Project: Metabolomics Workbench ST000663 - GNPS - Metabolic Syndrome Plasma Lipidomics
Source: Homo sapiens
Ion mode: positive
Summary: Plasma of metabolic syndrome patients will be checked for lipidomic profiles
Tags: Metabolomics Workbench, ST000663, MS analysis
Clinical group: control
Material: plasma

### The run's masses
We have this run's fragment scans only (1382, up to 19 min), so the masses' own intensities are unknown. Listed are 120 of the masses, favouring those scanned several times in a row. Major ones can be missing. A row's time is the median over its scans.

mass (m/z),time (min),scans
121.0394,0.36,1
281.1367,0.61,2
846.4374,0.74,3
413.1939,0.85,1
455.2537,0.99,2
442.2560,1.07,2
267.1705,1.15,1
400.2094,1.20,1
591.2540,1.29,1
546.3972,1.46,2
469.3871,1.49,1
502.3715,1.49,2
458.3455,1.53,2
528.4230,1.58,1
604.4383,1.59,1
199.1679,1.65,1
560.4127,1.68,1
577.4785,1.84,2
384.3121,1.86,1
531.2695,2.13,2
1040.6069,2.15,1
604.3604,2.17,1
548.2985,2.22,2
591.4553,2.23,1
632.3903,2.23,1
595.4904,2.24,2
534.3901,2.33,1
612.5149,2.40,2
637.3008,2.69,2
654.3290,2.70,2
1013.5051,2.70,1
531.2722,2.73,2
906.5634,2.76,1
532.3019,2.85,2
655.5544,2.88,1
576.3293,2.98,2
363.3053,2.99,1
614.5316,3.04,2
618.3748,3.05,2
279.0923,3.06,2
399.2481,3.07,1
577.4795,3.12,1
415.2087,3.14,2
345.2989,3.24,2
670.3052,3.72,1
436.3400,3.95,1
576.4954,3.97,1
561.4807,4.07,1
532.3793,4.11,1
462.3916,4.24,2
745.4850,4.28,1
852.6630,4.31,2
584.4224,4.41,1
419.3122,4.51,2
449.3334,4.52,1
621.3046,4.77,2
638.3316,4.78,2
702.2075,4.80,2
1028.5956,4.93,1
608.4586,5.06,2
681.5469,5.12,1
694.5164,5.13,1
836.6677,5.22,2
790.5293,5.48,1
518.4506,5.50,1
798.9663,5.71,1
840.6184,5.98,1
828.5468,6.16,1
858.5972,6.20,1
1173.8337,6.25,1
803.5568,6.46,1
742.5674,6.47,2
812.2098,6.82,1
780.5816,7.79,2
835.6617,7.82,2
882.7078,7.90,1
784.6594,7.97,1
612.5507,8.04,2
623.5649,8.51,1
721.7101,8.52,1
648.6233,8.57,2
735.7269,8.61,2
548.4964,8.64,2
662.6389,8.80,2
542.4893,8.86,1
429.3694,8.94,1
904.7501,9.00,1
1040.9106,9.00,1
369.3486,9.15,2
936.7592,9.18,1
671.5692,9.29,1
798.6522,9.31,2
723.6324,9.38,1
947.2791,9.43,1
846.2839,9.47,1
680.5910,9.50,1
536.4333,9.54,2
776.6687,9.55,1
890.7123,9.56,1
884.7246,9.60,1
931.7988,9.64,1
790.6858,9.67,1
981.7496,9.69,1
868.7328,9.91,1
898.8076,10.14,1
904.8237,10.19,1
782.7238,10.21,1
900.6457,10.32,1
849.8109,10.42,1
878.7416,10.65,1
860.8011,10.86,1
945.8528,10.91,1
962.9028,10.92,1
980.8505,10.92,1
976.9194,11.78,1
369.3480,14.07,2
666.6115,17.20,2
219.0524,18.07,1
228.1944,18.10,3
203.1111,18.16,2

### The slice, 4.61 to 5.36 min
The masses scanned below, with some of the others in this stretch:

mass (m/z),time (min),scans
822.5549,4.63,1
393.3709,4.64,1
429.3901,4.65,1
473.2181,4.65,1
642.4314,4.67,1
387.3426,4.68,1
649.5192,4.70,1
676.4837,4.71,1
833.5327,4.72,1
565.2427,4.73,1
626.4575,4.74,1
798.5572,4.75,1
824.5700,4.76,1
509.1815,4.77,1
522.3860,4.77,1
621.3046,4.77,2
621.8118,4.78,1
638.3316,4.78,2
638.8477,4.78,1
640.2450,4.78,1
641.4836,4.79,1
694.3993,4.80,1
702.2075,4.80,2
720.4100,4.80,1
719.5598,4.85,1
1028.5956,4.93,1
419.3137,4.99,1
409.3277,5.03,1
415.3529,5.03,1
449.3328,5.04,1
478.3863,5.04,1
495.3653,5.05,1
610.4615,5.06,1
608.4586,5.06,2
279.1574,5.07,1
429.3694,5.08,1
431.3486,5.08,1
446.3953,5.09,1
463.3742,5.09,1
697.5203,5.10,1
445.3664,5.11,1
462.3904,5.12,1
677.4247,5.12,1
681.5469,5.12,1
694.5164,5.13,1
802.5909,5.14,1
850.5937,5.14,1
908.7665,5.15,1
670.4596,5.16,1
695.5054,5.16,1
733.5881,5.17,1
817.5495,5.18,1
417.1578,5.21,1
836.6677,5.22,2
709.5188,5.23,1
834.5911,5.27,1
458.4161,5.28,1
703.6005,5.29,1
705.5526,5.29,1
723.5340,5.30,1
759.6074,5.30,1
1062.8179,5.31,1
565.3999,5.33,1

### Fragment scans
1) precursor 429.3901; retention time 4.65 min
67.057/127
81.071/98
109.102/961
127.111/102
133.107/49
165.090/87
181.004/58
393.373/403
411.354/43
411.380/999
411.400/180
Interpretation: Likely formula C26H52O4 ([M+H]+, ion C26H53O4+). Class: Fatty Acyls.
Annotated peaks:
109.102 C8H13+
127.111 C8H15O+
393.373 C26H49O2+
411.380 C26H51O3+

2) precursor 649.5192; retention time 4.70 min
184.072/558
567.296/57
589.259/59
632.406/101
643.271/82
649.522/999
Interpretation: Probably SM 30:0;O2, C35H73N2O6P, as [M+H]+.
Annotated peaks:
184.072 C5H15NO4P+
649.522 C35H74N2O6P+ precursor

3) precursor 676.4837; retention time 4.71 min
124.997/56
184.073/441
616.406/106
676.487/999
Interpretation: Likely formula C36H70NO8P ([M+H]+, ion C36H71NO8P+). Class: Glycerophospholipids.
Annotated peaks:
184.073 C5H15NO4P+
616.406 C33H61O8P+•
676.487 C36H71NO8P+ precursor

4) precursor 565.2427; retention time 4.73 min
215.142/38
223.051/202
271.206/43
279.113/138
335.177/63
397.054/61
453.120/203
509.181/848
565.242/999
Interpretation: Tentative composition C29H43O7P2+.
Annotated peaks:
215.142 C15H19O+
223.051 C11H12O3P+
271.206 C19H27O+
453.120 C21H27O7P2+
509.181 C25H35O7P2+
565.242 C29H43O7P2+ precursor

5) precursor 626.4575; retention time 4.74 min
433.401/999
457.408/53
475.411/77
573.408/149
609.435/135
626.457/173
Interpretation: Likely formula C35H60O8 ([M+NH4]+, ion C35H64NO8+).
Annotated peaks:
433.401 C29H53O2+
475.411 C31H55O3+
609.435 C35H61O8+
626.457 C35H64NO8+ precursor
Possible structures for C35H60O8 [M+NH4]+ (probability):
CCCCCCCCCCCCCCCCCCCCCCCc1cc(O)cc(OC2OC(C(=O)O)C(O)C(O)C2O)c1 (in silico): 0.14
CCCCCCCCCCCCCCCCCCCCCc1cc(OC)c(C)c(OC2OC(C(=O)O)C(O)C(O)C2O)c1 (in silico): 0.03
other: 0.83

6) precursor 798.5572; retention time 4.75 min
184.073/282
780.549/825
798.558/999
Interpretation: Likely formula C44H80NO9P ([M+H]+, ion C44H81NO9P+). Class: Glycerophospholipids.
Annotated peaks:
184.073 C5H15NO4P+
780.549 C44H79NO8P+
798.558 C44H81NO9P+ precursor

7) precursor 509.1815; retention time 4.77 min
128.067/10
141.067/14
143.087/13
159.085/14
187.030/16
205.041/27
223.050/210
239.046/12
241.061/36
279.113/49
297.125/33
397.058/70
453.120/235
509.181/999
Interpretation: Likely metal adduct ion.

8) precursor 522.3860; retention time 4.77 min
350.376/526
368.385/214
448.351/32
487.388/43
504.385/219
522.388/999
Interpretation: Tentatively the lipid LPE O-22:1 (C27H56NO6P, [M+H]+). This scan alone may not settle the call.
Annotated peaks:
350.376 C24H48N+
448.351 C24H51NO4P+
522.388 C27H57NO6P+ precursor

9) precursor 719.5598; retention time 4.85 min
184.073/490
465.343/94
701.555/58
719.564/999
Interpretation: Likely formula C39H79N2O7P ([M+H]+, ion C39H80N2O7P+).
Annotated peaks:
184.073 C5H15NO4P+
465.343 C23H50N2O5P+
701.555 C39H78N2O6P+
719.564 C39H80N2O7P+ precursor

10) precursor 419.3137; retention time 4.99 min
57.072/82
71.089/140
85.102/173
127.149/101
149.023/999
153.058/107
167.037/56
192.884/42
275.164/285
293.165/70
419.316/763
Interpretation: The ion is C26H43O4+. Class: Benzene and substituted derivatives. This scan alone may not settle the call.
Annotated peaks:
85.102 C6H13+
127.149 C9H19+
149.023 C8H5O3+
275.164 C17H23O3+
419.316 C26H43O4+ precursor
Possible structures for C26H42O4 [M+H]+ (probability):
Diisononyl phthalate, CC(C)CCCCCCOC(=O)c1ccccc1C(=O)OCCCCCCC(C)C: 0.14
Octyl decyl phthalate, CCCCCCCCCCOC(=O)c1ccccc1C(=O)OCCCCCCCC: 0.04
Dinonyl phthalate, CCCCCCCCCOC(=O)c1ccccc1C(=O)OCCCCCCCCC: 0.03
other: 0.79

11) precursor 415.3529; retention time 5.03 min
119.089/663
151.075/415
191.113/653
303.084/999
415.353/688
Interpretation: Tentative composition C28H47O2+. This scan alone may not settle the call.

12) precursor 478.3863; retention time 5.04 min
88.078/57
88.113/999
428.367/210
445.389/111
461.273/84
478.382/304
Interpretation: The ion is C29H52NO4+. This scan alone may not settle the call.

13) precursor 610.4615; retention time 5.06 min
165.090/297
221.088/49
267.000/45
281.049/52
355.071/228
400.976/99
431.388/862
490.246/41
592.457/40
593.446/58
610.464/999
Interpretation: Tentatively Cc1c(C)c2c(c(C)c1OC1OC(CO)C(O)C(O)C1O)CCC(C)(CCCC(C)CCCC(C)CCCC(C)C)O2 or a related isomer (C35H60O7, [M+NH4]+). This scan alone may not settle the call.
Annotated peaks:
165.090 C10H13O2+
431.388 C29H51O2+
592.457 C35H62NO6+
610.464 C35H64NO7+ precursor

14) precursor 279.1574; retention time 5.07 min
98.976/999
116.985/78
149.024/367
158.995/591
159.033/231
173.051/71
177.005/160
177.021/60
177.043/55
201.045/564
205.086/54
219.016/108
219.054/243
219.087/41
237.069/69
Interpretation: Probably not a sample metabolite as such: calcium adduct ion, CaC10H27N2O4+.

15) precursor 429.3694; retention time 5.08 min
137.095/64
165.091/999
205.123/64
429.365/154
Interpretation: The ion is C29H49O2+.
Annotated peaks:
137.095 C9H13O+
165.091 C10H13O2+
205.123 C13H17O2+

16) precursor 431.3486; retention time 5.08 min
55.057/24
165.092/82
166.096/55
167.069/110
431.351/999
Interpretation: Tentative composition C28H47O3+.
Annotated peaks:
165.092 C10H13O2+
167.069 C9H11O3+
431.351 C28H47O3+ precursor

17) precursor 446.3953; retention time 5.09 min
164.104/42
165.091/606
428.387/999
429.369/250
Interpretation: Tentative composition C29H52NO2+. This ion alone may not settle the call.
Annotated peaks:
165.091 C10H13O2+
428.387 C29H50NO+
429.369 C29H49O2+

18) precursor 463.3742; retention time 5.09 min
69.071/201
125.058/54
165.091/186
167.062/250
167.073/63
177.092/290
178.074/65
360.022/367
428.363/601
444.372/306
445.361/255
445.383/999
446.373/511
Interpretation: Tentative composition C29H51O4+. This scan alone may not settle the call.

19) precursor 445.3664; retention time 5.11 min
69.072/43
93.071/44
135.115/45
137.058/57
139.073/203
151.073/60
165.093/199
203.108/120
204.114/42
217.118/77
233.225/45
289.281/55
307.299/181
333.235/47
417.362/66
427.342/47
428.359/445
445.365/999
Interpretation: The ion is C29H49O3+. This scan alone may not settle the call.

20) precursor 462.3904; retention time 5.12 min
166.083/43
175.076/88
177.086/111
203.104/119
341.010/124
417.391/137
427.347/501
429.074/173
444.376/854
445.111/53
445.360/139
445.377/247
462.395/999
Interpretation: Tentative composition C29H52NO3+. This scan alone may not settle the call.

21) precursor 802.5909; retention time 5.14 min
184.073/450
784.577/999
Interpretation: Probably PC 36:2;O, C44H84NO9P, as [M+H]+. This scan alone may not settle the call.
Annotated peaks:
184.073 C5H15NO4P+
784.577 C44H83NO8P+

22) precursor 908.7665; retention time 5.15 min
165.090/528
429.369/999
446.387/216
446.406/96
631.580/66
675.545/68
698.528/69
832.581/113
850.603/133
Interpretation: Tentative composition C58H102NO6+.
Annotated peaks:
165.090 C10H13O2+
429.369 C29H49O2+
446.387 C33H50+•
631.580 C45H75O+
Possible structures for C58H98O6 [M+NH4]+ (probability):
Cc1c(C)c2c(c(C)c1O)CC(OOC1Cc3c(C)c(O)c(C)c(C)c3OC1(C)CCCC(C)CCCC(C)CCCC(C)C)C(C)(CCCC(C)CCCC(C)CCCC(C)C)O2: 0.45
other: 0.55

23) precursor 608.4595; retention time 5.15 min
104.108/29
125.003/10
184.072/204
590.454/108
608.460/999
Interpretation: C32H66NO7P, seen as [M+H]+: LPC 24:0.
Annotated peaks:
184.072 C5H15NO4P+
590.454 C32H65NO6P+
608.460 C32H67NO7P+ precursor

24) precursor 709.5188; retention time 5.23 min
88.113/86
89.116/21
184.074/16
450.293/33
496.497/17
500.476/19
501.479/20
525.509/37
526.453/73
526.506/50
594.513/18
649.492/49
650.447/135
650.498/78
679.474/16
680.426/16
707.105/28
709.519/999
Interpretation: Tentatively the lipid SM 33:2;O2 (C38H75N2O6P, [M+Na]+). This ion alone may not settle the call.
Annotated peaks:
450.293 C20H46NNaO6P+
500.476 C32H63NNaO+
649.492 C37H71NaO5P+
650.447 C35H66NNaO6P+
679.474 C36H69N2NaO6P+
709.519 C38H75N2NaO6P+ precursor

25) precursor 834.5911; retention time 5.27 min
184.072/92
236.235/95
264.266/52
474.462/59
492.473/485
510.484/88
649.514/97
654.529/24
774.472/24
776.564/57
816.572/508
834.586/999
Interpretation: The ion is C44H84NO13+. Class: Sphingolipids.
Annotated peaks:
492.473 C32H62NO2+
510.484 C32H64NO3+
654.529 C38H72NO7+
834.586 C44H84NO13+ precursor

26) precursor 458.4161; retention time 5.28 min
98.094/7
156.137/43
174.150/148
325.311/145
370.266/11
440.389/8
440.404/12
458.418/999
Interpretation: The ion is C27H56NO4+. This scan alone may not settle the call.

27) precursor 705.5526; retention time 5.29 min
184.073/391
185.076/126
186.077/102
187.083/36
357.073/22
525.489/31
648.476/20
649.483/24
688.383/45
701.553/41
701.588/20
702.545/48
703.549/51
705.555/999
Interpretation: Tentatively the lipid SM 33:1;O3 (C38H77N2O7P, [M+H]+).

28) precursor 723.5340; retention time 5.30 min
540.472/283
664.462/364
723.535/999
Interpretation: Tentatively the lipid SM 34:2;O2 (C39H77N2O6P, [M+Na]+).
Annotated peaks:
664.462 C36H68NNaO6P+
723.535 C39H77N2NaO6P+ precursor

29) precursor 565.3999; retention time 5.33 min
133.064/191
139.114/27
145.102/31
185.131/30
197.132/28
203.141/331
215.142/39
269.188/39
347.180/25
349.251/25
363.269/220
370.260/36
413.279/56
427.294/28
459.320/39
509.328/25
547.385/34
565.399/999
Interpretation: [M+H]+ of C40H52O2; probably Canthaxanthin (Euglenanone), CC(C=CC=C(C)C=CC1=C(C)C(=O)CCC1(C)C)=CC=CC=C(C)C=CC=C(C)C=CC1=C(C)C(=O)CCC1(C)C or a near isomer.
Annotated peaks:
133.064 C9H9O+
145.102 C11H13+
185.131 C14H17+
197.132 C15H17+
203.141 C14H19O+
215.142 C15H19O+
269.188 C19H25O+
349.251 C25H33O+
363.269 C26H35O+
565.399 C40H53O2+ precursor
Possible structures for C40H52O2 [M+H]+ (probability):
Canthaxanthin (Euglenanone), CC(C=CC=C(C)C=CC1=C(C)C(=O)CCC1(C)C)=CC=CC=C(C)C=CC=C(C)C=CC1=C(C)C(=O)CCC1(C)C: 0.41
CC(C=CC=C(C)C=CC1=C(C)CC(=O)CC1(C)C)=CC=CC=C(C)C=CC=C(C)C=CC1=C(C)CC(=O)CC1(C)C: 0.20
CC(C=CC=C(C)C=CC1=C(C)C(=O)CCC1(C)C)=CC=CC=C(C)C=CC=C(C)C=CC1=C(C)CCC(=O)C1(C)C: 0.06
CC(=O)C1=C(C=CC(C)=CC=CC(C)=CC=CC=C(C)C=CC=C(C)C=CC2=C(C(C)=O)CCC2(C)C)C(C)(C)CC1: 0.06
CC(C=CC=C(C)C=CC1=CC(=O)C(C)CC1(C)C)=CC=CC=C(C)C=CC=C(C)C=CC1=C(C)C(=O)CCC1(C)C: 0.06
other: 0.21

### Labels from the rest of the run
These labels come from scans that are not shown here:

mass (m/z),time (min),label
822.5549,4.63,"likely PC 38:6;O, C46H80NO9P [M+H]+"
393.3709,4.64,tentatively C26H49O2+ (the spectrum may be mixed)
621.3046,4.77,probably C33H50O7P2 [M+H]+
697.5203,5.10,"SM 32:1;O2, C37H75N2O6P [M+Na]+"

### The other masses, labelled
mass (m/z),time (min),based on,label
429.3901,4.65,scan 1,probably C26H52O4 [M+H]+
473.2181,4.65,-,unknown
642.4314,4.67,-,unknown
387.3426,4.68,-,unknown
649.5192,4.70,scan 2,"likely SM 30:0;O2, C35H73N2O6P [M+H]+"
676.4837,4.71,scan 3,probably C36H70NO8P [M+H]+
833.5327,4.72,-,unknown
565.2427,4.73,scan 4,tentatively C29H43O7P2+
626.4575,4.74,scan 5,probably C35H60O8 [M+NH4]+
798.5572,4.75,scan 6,probably C44H80NO9P [M+H]+
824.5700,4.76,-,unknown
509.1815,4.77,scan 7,probably a metal adduct ion
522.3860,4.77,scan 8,"tentatively LPE O-22:1, C27H56NO6P [M+H]+"
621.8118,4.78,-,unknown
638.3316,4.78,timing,probably [M+NH4]+ of the molecule that gives 621.3046 (C33H50O7P2)
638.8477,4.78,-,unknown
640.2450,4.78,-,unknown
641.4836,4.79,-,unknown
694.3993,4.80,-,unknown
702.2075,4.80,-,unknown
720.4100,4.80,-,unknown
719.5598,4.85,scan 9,probably C39H79N2O7P [M+H]+
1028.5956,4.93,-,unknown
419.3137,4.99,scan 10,probably C26H43O4+
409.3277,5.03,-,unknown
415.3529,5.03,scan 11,tentatively C28H47O2+
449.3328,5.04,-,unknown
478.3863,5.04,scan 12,probably C29H52NO4+
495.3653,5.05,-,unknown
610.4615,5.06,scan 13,"tentatively Cc1c(C)c2c(c(C)c1OC1OC(CO)C(O)C(O)C1O)CCC(C)(CCCC(C)CCCC(C)CCCC(C)C)O2 or an isomer, C35H60O7 [M+NH4]+"
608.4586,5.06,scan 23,"putatively LPC 24:0, C32H66NO7P [M+H]+"
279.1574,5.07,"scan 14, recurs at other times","probably a calcium adduct ion (perhaps background, or a peak's tail)"
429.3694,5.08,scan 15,C29H49O2+
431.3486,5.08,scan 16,tentatively C28H47O3+
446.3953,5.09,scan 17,tentatively C29H52NO2+
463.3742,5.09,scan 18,tentatively C29H51O4+
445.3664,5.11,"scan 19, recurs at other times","probably C29H49O3+ (perhaps background, or a peak's tail)"
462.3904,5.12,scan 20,tentatively C29H52NO3+
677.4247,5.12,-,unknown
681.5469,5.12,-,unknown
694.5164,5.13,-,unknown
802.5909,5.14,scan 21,"likely PC 36:2;O, C44H84NO9P [M+H]+"
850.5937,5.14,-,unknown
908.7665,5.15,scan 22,tentatively C58H102NO6+
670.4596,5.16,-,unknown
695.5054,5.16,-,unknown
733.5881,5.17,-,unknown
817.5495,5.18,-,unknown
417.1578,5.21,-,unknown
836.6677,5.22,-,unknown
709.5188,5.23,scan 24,"tentatively SM 33:2;O2, C38H75N2O6P [M+Na]+"
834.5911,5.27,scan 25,C44H84NO13+
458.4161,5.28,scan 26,probably C27H56NO4+
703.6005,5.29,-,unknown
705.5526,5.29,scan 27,"tentatively SM 33:1;O3, C38H77N2O7P [M+H]+"
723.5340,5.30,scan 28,"tentatively SM 34:2;O2, C39H77N2O6P [M+Na]+"
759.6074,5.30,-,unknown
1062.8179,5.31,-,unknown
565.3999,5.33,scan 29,"likely Canthaxanthin (Euglenanone) or an isomer, C40H52O2 [M+H]+"

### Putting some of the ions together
- At 4.77 min, 2 masses probably come from one molecule, C33H50O7P2: 621.3046 [M+H]+ and 638.3316 [M+NH4]+.